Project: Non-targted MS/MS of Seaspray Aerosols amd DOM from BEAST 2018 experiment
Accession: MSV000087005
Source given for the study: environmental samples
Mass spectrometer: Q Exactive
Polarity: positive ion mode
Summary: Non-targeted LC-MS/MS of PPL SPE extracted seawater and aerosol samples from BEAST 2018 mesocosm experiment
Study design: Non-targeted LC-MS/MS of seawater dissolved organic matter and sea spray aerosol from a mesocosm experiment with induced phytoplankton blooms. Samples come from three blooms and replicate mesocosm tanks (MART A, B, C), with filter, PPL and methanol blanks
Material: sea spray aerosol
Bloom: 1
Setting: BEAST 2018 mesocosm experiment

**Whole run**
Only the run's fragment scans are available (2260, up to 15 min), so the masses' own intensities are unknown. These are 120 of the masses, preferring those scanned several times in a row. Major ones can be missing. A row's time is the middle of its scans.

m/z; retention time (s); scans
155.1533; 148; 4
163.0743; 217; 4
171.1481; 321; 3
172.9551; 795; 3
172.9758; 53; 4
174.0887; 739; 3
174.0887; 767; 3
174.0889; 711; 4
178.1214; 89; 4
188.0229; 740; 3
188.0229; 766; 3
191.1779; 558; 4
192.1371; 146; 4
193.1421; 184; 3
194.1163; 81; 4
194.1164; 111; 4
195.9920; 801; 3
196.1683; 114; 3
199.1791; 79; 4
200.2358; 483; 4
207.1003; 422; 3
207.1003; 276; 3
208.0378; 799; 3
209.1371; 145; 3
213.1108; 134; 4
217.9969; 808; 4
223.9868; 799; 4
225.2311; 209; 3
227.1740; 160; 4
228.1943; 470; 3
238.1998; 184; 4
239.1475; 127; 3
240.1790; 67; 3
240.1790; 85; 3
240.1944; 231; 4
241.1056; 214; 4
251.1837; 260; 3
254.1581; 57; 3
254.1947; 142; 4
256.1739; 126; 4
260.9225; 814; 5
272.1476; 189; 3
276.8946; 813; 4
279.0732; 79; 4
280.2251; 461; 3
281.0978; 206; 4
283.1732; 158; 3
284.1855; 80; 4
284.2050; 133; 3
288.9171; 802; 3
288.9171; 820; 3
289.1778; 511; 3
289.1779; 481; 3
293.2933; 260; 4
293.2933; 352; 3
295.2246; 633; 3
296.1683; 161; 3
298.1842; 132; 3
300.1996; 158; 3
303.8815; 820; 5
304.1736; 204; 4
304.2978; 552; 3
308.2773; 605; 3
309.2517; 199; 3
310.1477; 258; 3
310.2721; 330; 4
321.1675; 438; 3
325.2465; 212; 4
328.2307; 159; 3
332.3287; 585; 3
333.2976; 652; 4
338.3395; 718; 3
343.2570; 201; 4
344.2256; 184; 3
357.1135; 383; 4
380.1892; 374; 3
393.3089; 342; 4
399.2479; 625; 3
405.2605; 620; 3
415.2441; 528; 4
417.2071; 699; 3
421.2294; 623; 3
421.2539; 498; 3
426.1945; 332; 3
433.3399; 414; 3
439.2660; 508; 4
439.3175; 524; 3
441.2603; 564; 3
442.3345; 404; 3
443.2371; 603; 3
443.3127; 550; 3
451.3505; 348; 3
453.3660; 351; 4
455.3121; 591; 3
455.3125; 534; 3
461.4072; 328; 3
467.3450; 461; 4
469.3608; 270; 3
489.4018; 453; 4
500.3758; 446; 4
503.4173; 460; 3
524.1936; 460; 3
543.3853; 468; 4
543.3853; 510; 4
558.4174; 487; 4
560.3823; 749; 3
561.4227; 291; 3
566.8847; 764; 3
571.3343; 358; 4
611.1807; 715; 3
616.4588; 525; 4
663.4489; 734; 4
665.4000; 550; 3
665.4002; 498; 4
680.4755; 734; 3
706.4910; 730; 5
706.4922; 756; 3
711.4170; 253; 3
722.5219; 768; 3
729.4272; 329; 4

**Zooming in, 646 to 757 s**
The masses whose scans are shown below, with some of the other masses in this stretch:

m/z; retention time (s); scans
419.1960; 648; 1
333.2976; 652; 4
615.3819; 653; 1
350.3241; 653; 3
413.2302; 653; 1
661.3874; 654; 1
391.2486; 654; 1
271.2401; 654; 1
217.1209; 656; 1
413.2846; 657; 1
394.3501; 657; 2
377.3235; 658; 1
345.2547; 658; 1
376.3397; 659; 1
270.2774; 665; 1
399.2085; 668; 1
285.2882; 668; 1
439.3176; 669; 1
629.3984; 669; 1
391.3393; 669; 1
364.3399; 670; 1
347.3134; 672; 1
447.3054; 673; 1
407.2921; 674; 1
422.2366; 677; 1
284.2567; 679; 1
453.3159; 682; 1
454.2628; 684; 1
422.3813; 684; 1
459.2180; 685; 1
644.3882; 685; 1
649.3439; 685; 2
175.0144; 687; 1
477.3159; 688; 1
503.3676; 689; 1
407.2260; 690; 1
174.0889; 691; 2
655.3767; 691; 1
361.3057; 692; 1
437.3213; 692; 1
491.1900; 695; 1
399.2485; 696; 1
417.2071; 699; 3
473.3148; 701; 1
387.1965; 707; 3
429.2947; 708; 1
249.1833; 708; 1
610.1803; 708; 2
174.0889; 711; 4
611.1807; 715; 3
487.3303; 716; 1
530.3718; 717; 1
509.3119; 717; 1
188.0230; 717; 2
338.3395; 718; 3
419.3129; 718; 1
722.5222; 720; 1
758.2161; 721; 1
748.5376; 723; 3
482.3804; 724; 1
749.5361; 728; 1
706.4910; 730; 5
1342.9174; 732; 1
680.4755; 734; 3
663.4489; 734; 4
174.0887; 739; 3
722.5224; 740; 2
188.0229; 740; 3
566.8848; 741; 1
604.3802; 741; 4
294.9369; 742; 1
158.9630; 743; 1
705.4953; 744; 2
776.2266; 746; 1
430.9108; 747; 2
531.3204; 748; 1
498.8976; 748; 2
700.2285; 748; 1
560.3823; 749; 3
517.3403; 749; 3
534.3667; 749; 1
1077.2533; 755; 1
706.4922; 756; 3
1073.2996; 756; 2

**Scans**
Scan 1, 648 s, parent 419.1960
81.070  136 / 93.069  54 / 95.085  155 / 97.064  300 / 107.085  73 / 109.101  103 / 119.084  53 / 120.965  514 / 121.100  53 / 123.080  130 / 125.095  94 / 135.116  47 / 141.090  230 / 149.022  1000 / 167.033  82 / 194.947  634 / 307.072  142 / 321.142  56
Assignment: By mass alone: 141.090 C8H13O2+, 125.095 C8H13O+, 123.080 C8H11O+, 121.100 C9H13+, 119.084 C9H11+, 109.101 C8H13+, 107.085 C8H11+, 97.064 C6H9O+, 95.085 C7H11+, 93.069 C7H9+, 81.070 C6H9+.

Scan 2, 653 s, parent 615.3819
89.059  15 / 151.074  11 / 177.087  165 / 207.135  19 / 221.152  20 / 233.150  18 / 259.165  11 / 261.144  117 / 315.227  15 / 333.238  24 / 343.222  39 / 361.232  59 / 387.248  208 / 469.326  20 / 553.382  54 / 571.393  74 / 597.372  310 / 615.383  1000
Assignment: Ion C34H56NaO8+, likely [M+Na]+ of C34H56O8; structure open. Estimated probability 0.70.
Peaks:
  177.087 C9H14NaO2+
  207.135 C11H20NaO2+
  221.152 C14H21O2+
  233.150 C13H22NaO2+
  261.144 C14H22NaO3+
  315.227 C19H32NaO2+
  333.238 C19H34NaO3+
  343.222 C20H32NaO3+
  361.232 C20H34NaO4+
  387.248 C22H36NaO4+
  469.326 C28H46NaO4+
  553.382 C33H54NaO5+
  571.393 C33H56NaO6+
  597.372 C34H54NaO7+
  615.383 C34H56NaO8+ (precursor)

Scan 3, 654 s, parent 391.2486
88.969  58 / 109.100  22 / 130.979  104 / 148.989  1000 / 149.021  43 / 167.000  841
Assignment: Ion C20H39O5S+, likely [M+H]+ of C20H38O5S; structure open. Estimated probability 0.88.
Peaks:
  88.969 C2HO2S+
  130.979 C4H3O3S+
  148.989 C4H5O4S+
  167.000 C4H7O5S+
Chance of each structure for C20H38O5S [M+H]+:
  CCCCC(CC)COC(=O)CS(=O)CC(=O)OCC(CC)CCCC (in silico): 13%
  bis(2-ethylhexyl) 2-hydroxysulfanylbutanedioate, CCCCC(CC)COC(=O)CC(SO)C(=O)OCC(CC)CCCC: 4%
  not listed: 83%

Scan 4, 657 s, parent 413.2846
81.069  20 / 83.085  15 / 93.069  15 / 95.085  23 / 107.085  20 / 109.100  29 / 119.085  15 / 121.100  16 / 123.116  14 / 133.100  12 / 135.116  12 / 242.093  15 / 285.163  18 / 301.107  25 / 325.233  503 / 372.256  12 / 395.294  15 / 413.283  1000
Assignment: By mass alone: 109.100 C8H13+. Candidate ion formulas, none certain: C21H42NaO6+, score 0.10.

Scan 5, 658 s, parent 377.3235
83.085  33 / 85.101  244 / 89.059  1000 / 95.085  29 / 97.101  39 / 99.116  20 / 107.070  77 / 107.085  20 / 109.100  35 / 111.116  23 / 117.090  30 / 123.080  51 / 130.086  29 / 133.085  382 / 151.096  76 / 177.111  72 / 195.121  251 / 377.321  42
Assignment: [M+H]+ of C21H44O5; a weak lead is 2-[2-[2-(2-tridecoxyethoxy)ethoxy]ethoxy]ethanol, CCCCCCCCCCCCCOCCOCCOCCOCCO or something close to it. Estimated probability 0.62. Likely class: Organooxygen compounds.
Peaks:
  85.101 C6H13+
  107.070 C4H11O3+
  123.080 C8H11O+
  151.096 C6H15O4+
  195.121 C8H19O5+
  377.321 C21H45O5+ (precursor)

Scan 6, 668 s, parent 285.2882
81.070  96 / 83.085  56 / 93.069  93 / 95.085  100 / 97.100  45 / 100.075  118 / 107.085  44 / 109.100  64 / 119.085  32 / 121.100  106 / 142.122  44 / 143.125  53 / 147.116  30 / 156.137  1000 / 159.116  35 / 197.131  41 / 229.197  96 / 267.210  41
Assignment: [M+H]+ of C17H36N2O; probably 1,1,3,3-Tetrabutylurea, CCCCN(CCCC)C(=O)N(CCCC)CCCC or a near isomer. Estimated probability 0.79.
Peaks:
  81.070 C6H9+
  83.085 C6H11+
  93.069 C7H9+
  95.085 C7H11+
  97.100 C7H13+
  100.075 C5H10NO+
  107.085 C8H11+
  109.100 C8H13+
  121.100 C9H13+
  142.122 C8H16NO+
  156.137 C9H18NO+
Chance of each structure for C17H36N2O [M+H]+:
  1,1,3,3-Tetrabutylurea, CCCCN(CCCC)C(=O)N(CCCC)CCCC: 27%
  not listed: 73%

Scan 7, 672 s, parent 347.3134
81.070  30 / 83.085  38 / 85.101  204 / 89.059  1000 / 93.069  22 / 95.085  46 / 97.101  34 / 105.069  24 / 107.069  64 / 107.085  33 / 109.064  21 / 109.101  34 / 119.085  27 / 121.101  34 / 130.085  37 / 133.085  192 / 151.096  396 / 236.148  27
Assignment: [M+H]+ of C20H42O4; probably 2-[2-(2-tetradecoxyethoxy)ethoxy]ethanol, CCCCCCCCCCCCCCOCCOCCOCCO or a near isomer. Estimated probability 0.71. Likely class: Organooxygen compounds.
Peaks:
  85.101 C6H13+
  95.085 C7H11+
  107.069 C4H11O3+
  151.096 C6H15O4+

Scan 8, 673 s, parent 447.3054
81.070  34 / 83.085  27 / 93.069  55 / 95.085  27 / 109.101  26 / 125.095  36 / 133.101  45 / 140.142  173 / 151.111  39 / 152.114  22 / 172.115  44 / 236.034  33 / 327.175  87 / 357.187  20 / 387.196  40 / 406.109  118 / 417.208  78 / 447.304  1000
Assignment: By mass alone: 151.111 C10H15O+, 140.142 C9H18N+, 133.101 C10H13+, 125.095 C8H13O+, 109.101 C8H13+, 95.085 C7H11+, 93.069 C7H9+, 83.085 C6H11+, 81.070 C6H9+.

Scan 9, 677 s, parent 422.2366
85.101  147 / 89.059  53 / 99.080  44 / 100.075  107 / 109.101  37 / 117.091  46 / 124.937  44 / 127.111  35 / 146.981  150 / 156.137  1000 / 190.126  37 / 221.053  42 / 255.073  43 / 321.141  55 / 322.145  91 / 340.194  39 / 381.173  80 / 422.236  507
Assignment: By mass alone: 156.137 C9H18NO+, 100.075 C5H10NO+, 89.059 C4H9O2+, 85.101 C6H13+.

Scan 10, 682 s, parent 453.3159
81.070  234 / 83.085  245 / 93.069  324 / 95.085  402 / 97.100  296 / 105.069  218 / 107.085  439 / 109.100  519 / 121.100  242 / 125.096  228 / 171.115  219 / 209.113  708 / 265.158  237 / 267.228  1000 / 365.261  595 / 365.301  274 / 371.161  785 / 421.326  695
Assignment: By mass alone: 171.115 C13H15+, 125.096 C8H13O+, 121.100 C9H13+, 109.100 C8H13+, 107.085 C8H11+, 105.069 C8H9+, 97.100 C7H13+, 95.085 C7H11+, 93.069 C7H9+, 83.085 C6H11+, 81.070 C6H9+.

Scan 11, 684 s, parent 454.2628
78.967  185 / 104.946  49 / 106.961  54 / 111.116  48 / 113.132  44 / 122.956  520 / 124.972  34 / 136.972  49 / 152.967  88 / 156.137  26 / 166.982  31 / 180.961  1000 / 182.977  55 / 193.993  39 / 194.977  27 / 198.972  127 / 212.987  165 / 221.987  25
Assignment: Candidate ion formulas, none certain: C21H44NO5S2+, score 0.17.

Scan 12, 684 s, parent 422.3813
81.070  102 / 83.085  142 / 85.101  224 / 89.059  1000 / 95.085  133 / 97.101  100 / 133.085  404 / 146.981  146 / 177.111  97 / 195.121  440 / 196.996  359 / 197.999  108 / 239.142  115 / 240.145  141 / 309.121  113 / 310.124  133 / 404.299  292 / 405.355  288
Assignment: Tentative composition C23H52NO5+. Estimated probability 0.58.
Peaks:
  81.070 C6H9+
  83.085 C6H11+
  85.101 C6H13+
  95.085 C7H11+
  97.101 C7H13+
  195.121 C8H19O5+
  405.355 C23H49O5+
Chance of each structure for C23H48O5 [M+NH4]+:
  2-[2-[2-(2-pentadecoxyethoxy)ethoxy]ethoxy]ethanol, CCCCCCCCCCCCCCCOCCOCCOCCOCCO: 38%
  not listed: 62%

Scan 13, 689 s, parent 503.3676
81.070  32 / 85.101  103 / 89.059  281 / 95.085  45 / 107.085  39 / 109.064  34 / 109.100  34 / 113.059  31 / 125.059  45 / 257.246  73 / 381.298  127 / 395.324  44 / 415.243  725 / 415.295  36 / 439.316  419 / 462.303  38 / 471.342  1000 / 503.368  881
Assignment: Precursor loses CH4O to 471.342. By mass alone: 89.059 C4H9O2+, 85.101 C6H13+. Commonly read as 89.059 (polyethylene glycol unit), though other structures fit.

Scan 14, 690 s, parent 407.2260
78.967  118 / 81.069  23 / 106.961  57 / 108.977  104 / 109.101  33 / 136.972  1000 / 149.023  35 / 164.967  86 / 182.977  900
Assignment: Ion C20H39O4S2+, likely [M+H]+ of C20H38O4S2; structure open. Estimated probability 0.88.
Peaks:
  78.967 CH3S2+
  106.961 C2H3OS2+
  108.977 C2H5OS2+
  136.972 C3H5O2S2+
  164.967 C4H5O3S2+
  182.977 C4H7O4S2+
Chance of each structure for C20H38O4S2 [M+H]+:
  CCCCC(CC)COC(=O)CSSCC(=O)OCC(CC)CCCC: 40%
  CC(C)CCCCCOC(=O)CSSCC(=O)OCCCCCC(C)C: 6%
  octyl 2-[(2-octoxy-2-oxoethyl)disulfanyl]acetate, CCCCCCCCOC(=O)CSSCC(=O)OCCCCCCCC: 4%
  not listed: 50%

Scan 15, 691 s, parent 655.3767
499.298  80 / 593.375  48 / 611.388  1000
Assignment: Tentative composition C36H56NaO9+. Estimated probability 0.79.
Peaks:
  593.375 C35H54NaO6+
  611.388 C35H56NaO7+

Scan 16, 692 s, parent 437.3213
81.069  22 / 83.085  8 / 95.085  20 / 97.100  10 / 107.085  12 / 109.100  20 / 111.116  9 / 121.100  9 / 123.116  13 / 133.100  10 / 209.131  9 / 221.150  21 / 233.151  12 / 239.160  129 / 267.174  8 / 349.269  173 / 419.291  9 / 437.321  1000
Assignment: By mass alone: 133.100 C10H13+, 123.116 C9H15+, 111.116 C8H15+, 109.100 C8H13+, 107.085 C8H11+, 97.100 C7H13+, 95.085 C7H11+, 81.069 C6H9+.

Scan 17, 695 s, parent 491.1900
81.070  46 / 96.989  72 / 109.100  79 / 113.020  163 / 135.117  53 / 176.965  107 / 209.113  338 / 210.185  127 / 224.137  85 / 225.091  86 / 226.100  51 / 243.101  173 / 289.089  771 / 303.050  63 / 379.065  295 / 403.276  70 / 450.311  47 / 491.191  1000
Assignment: By mass alone: 109.100 C8H13+, 81.070 C6H9+.

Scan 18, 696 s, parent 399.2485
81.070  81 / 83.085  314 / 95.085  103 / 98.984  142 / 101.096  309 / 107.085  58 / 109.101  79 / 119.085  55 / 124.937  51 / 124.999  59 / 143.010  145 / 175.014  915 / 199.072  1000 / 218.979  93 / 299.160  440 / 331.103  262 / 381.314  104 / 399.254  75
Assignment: [M+H]+ of C18H39O7P, probably Tri(butoxyethyl)phosphate, CCCCOCCOP(=O)(OCCOCCCC)OCCOCCCC. Estimated probability 0.87. Likely class: Organic phosphoric acids and derivatives.
Peaks:
  81.070 C6H9+
  83.085 C6H11+
  95.085 C7H11+
  98.984 H4O4P+
  101.096 C6H13O+ (*CCOCCCC)
  107.085 C8H11+
  109.101 C8H13+
  119.085 C9H11+
  124.999 C2H6O4P+
  143.010 C2H8O5P+
  175.014 C6H8O4P+
  199.072 C6H16O5P+
  299.160 C12H28O6P+ (*OP(=O)(OCCOCCCC)OCCOCCCC)
Chance of each structure for C18H39O7P [M+H]+:
  Tri(butoxyethyl)phosphate, CCCCOCCOP(=O)(OCCOCCCC)OCCOCCCC: 87%
  not listed: 13%

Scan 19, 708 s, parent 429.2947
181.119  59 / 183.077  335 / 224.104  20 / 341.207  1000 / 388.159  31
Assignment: Candidate ion formulas, none certain: C25H42NaO4+, score 0.59. Top candidate: [M+Na]+ of C25H42O4. If C25H42NaO4+: assigned product ions: 341.207 C20H30NaO3+, 183.077 C11H12NaO+, 181.119 C9H18NaO2+.

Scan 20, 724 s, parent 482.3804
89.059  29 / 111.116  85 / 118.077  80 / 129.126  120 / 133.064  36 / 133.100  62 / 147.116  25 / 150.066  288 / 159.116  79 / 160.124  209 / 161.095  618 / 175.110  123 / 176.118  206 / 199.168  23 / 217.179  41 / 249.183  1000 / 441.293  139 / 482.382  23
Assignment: Candidate ion formulas, none certain: C28H52NO5+, score 0.81. If C28H52NO5+: peaks explained: 249.183 C16H25O2+, 217.179 C12H25O3+, 175.110 C12H15O+, 161.095 C11H13O+, 159.116 C12H15+, 133.100 C10H13+, 129.126 C8H17O+, 111.116 C8H15+.

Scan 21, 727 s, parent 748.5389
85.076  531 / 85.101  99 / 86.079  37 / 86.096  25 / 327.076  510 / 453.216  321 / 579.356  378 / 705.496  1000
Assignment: By mass alone: 85.101 C6H13+, 85.076 C4H9N2+.

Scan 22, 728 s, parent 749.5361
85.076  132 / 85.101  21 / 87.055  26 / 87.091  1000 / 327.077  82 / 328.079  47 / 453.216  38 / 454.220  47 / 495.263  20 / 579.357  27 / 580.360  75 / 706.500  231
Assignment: By mass alone: 87.091 C4H11N2+, 85.076 C4H9N2+.

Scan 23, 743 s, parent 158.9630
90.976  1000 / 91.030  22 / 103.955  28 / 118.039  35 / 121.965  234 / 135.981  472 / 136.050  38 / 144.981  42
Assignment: Likely salt cluster ion. Estimated probability 0.80.

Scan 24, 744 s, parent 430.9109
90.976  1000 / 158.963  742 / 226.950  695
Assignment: Likely salt cluster ion. Estimated probability 0.84.

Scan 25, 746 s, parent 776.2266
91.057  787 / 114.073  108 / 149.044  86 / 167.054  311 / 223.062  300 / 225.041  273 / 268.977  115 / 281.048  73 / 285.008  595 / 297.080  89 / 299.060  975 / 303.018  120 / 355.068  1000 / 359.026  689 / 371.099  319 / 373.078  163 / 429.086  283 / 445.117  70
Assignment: Likely siloxane background ion. Estimated probability 0.95.

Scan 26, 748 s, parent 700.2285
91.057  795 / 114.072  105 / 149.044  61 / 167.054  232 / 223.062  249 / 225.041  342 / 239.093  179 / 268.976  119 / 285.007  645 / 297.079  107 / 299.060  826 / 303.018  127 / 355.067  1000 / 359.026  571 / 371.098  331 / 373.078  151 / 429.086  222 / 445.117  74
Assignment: Likely siloxane background ion. Estimated probability 0.95.

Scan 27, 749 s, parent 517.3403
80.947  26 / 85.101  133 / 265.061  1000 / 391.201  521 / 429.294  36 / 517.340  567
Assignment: Tentative composition C31H50O4P+. Estimated probability 0.88. Likely class: Organic phosphoric acids and derivatives.
Peaks:
  85.101 C6H13+
  265.061 C13H14O4P+
  391.201 C22H32O4P+
  517.340 C31H50O4P+ (precursor)

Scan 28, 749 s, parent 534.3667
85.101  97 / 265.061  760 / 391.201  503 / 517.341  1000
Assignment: Tentative composition C31H53NO4P+. Estimated probability 0.68. Likely class: Organic phosphoric acids and derivatives.
Peaks:
  85.101 C6H13+
  265.061 C13H14O4P+
  391.201 C22H32O4P+
  517.341 C31H50O4P+

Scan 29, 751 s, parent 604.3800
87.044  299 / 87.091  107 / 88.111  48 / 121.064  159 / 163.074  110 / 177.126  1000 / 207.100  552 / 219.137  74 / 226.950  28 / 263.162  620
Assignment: [M+NH4]+ of C34H50O8, probably Cc1cc(CCC(=O)OCCOCCOCCOC(=O)CCc2cc(C)c(O)c(C(C)(C)C)c2)cc(C(C)(C)C)c1O. Estimated probability 0.84.
Peaks:
  87.044 C4H7O2+
  121.064 C8H9O+
  163.074 C10H11O2+
  177.126 C12H17O+ (*Cc1cc(C)c(O)c(C(C)(C)C)c1)
  207.100 C12H15O3+
  219.137 C14H19O2+ (*C(=O)CCc1cc(C)c(O)c(C(C)(C)C)c1)
  263.162 C16H23O3+ (*CCOC(=O)CCc1cc(C)c(O)c(C(C)(C)C)c1)
Chance of each structure for C34H50O8 [M+NH4]+:
  Cc1cc(CCC(=O)OCCOCCOCCOC(=O)CCc2cc(C)c(O)c(C(C)(C)C)c2)cc(C(C)(C)C)c1O: 84%
  not listed: 16%

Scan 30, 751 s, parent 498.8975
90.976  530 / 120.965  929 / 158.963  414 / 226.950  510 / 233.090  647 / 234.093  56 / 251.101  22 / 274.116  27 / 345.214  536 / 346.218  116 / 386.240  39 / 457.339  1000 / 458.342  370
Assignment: Likely salt cluster ion. A better scan would help confirm this. Estimated probability 0.94.

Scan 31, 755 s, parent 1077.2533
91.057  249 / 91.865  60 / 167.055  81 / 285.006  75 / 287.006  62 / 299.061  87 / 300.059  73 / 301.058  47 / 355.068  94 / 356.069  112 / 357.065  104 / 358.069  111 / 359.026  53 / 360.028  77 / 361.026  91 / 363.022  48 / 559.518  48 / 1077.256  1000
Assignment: By mass alone: 167.055 C6H7N4O2+.

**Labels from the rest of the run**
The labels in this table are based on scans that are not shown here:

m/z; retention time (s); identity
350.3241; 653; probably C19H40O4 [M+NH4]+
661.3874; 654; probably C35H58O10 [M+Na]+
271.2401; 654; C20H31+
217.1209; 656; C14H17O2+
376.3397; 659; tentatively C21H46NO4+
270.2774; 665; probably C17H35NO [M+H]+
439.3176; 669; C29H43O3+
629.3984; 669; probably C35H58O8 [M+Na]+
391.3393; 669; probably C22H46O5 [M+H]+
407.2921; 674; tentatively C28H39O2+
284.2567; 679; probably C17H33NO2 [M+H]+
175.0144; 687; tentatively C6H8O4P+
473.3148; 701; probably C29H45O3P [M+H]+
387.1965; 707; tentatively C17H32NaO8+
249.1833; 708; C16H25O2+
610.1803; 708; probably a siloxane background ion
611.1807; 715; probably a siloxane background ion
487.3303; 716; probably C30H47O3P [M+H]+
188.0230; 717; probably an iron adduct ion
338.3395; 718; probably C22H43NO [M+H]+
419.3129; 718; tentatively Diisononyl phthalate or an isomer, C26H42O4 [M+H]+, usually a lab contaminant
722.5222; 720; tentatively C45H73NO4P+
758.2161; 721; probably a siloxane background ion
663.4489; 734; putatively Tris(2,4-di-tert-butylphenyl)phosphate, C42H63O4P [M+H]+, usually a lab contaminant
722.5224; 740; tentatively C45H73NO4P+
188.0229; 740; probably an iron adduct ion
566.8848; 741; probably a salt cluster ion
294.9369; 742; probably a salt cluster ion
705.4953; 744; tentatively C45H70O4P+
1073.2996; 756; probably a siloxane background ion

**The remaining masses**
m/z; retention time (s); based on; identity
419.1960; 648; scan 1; unassigned
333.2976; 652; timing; probably [M+H]+ of the molecule that gives 350.3241 (C19H40O4)
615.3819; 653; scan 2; probably C34H56O8 [M+Na]+
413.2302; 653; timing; probably [M+Na]+ of the molecule that gives 391.2486 (C20H38O5S)
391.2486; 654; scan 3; probably C20H38O5S [M+H]+
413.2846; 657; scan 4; unassigned
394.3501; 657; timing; probably [M+NH4]+ of the molecule that gives 377.3235 (C21H44O5), usually a lab contaminant
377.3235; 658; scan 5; tentatively 2-[2-[2-(2-tridecoxyethoxy)ethoxy]ethoxy]ethanol or an isomer, C21H44O5 [M+H]+, usually a lab contaminant
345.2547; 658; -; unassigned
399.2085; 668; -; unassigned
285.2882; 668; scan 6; likely 1,1,3,3-Tetrabutylurea or an isomer, C17H36N2O [M+H]+, usually a lab contaminant
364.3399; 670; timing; probably [M+NH4]+ of the molecule that gives 347.3134 (likely 2-[2-(2-tetradecoxyethoxy)ethoxy]ethanol or an isomer), usually a lab contaminant
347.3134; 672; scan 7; likely 2-[2-(2-tetradecoxyethoxy)ethoxy]ethanol or an isomer, C20H42O4 [M+H]+, usually a lab contaminant
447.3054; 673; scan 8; unassigned
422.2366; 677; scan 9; unassigned
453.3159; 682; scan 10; unassigned
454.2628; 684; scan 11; unassigned
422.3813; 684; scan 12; tentatively C23H52NO5+
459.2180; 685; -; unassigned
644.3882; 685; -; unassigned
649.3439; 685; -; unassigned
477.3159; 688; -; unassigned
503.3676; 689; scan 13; unassigned
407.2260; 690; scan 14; probably C20H38O4S2 [M+H]+
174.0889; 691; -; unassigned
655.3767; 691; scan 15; tentatively C36H56NaO9+
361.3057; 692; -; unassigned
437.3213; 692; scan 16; unassigned
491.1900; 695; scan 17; unassigned
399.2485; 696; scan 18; likely Tri(butoxyethyl)phosphate, C18H39O7P [M+H]+, usually a lab contaminant
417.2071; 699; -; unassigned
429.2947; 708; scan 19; unassigned
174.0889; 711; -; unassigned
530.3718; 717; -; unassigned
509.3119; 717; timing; probably [M+Na]+ of the molecule that gives 487.3303 (C30H47O3P)
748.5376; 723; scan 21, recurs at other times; unassigned (perhaps background, or a peak's tail)
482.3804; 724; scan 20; unassigned
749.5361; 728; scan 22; unassigned
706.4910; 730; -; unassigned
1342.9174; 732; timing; probably [2M+NH4]+ of the molecule that gives 663.4489 (putatively Tris(2,4-di-tert-butylphenyl)phosphate), usually a lab contaminant
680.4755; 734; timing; probably [M+NH4]+ of the molecule that gives 663.4489 (putatively Tris(2,4-di-tert-butylphenyl)phosphate), usually a lab contaminant
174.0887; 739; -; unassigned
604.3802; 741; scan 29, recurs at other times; likely Cc1cc(CCC(=O)OCCOCCOCCOC(=O)CCc2cc(C)c(O)c(C(C)(C)C)c2)cc(C(C)(C)C)c1O, C34H50O8 [M+NH4]+, usually a lab contaminant (perhaps background, or a peak's tail)
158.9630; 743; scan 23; probably a salt cluster ion
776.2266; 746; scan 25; probably a siloxane background ion
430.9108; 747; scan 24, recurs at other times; probably a salt cluster ion (perhaps background, or a peak's tail)
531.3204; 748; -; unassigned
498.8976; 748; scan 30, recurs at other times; probably a salt cluster ion (perhaps background, or a peak's tail)
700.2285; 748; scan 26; probably a siloxane background ion
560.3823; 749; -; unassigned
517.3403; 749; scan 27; tentatively C31H50O4P+
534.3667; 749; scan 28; tentatively C31H53NO4P+
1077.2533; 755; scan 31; unassigned
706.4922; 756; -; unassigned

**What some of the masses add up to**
- At 653 s, 2 masses probably come from one molecule, C19H40O4: 350.3241 [M+NH4]+ and 333.2976 [M+H]+.
- At 654 s, 2 masses probably come from one molecule, C20H38O5S: 391.2486 [M+H]+ and 413.2302 [M+Na]+.
- At 658 s, 2 masses probably come from one molecule, tentatively 2-[2-[2-(2-tridecoxyethoxy)ethoxy]ethoxy]ethanol or an isomer (C21H44O5), usually a lab contaminant: 377.3235 [M+H]+ and 394.3501 [M+NH4]+.
- At 672 s, 2 masses probably come from one molecule, likely 2-[2-(2-tetradecoxyethoxy)ethoxy]ethanol or an isomer (C20H42O4), usually a lab contaminant: 347.3134 [M+H]+ and 364.3399 [M+NH4]+.
- At 716 s, 2 masses probably come from one molecule, C30H47O3P: 487.3303 [M+H]+ and 509.3119 [M+Na]+.
- At 734 s, 3 masses probably come from one molecule, putatively Tris(2,4-di-tert-butylphenyl)phosphate (C42H63O4P), usually a lab contaminant: 663.4489 [M+H]+, 680.4755 [M+NH4]+ and 1342.9174 [2M+NH4]+.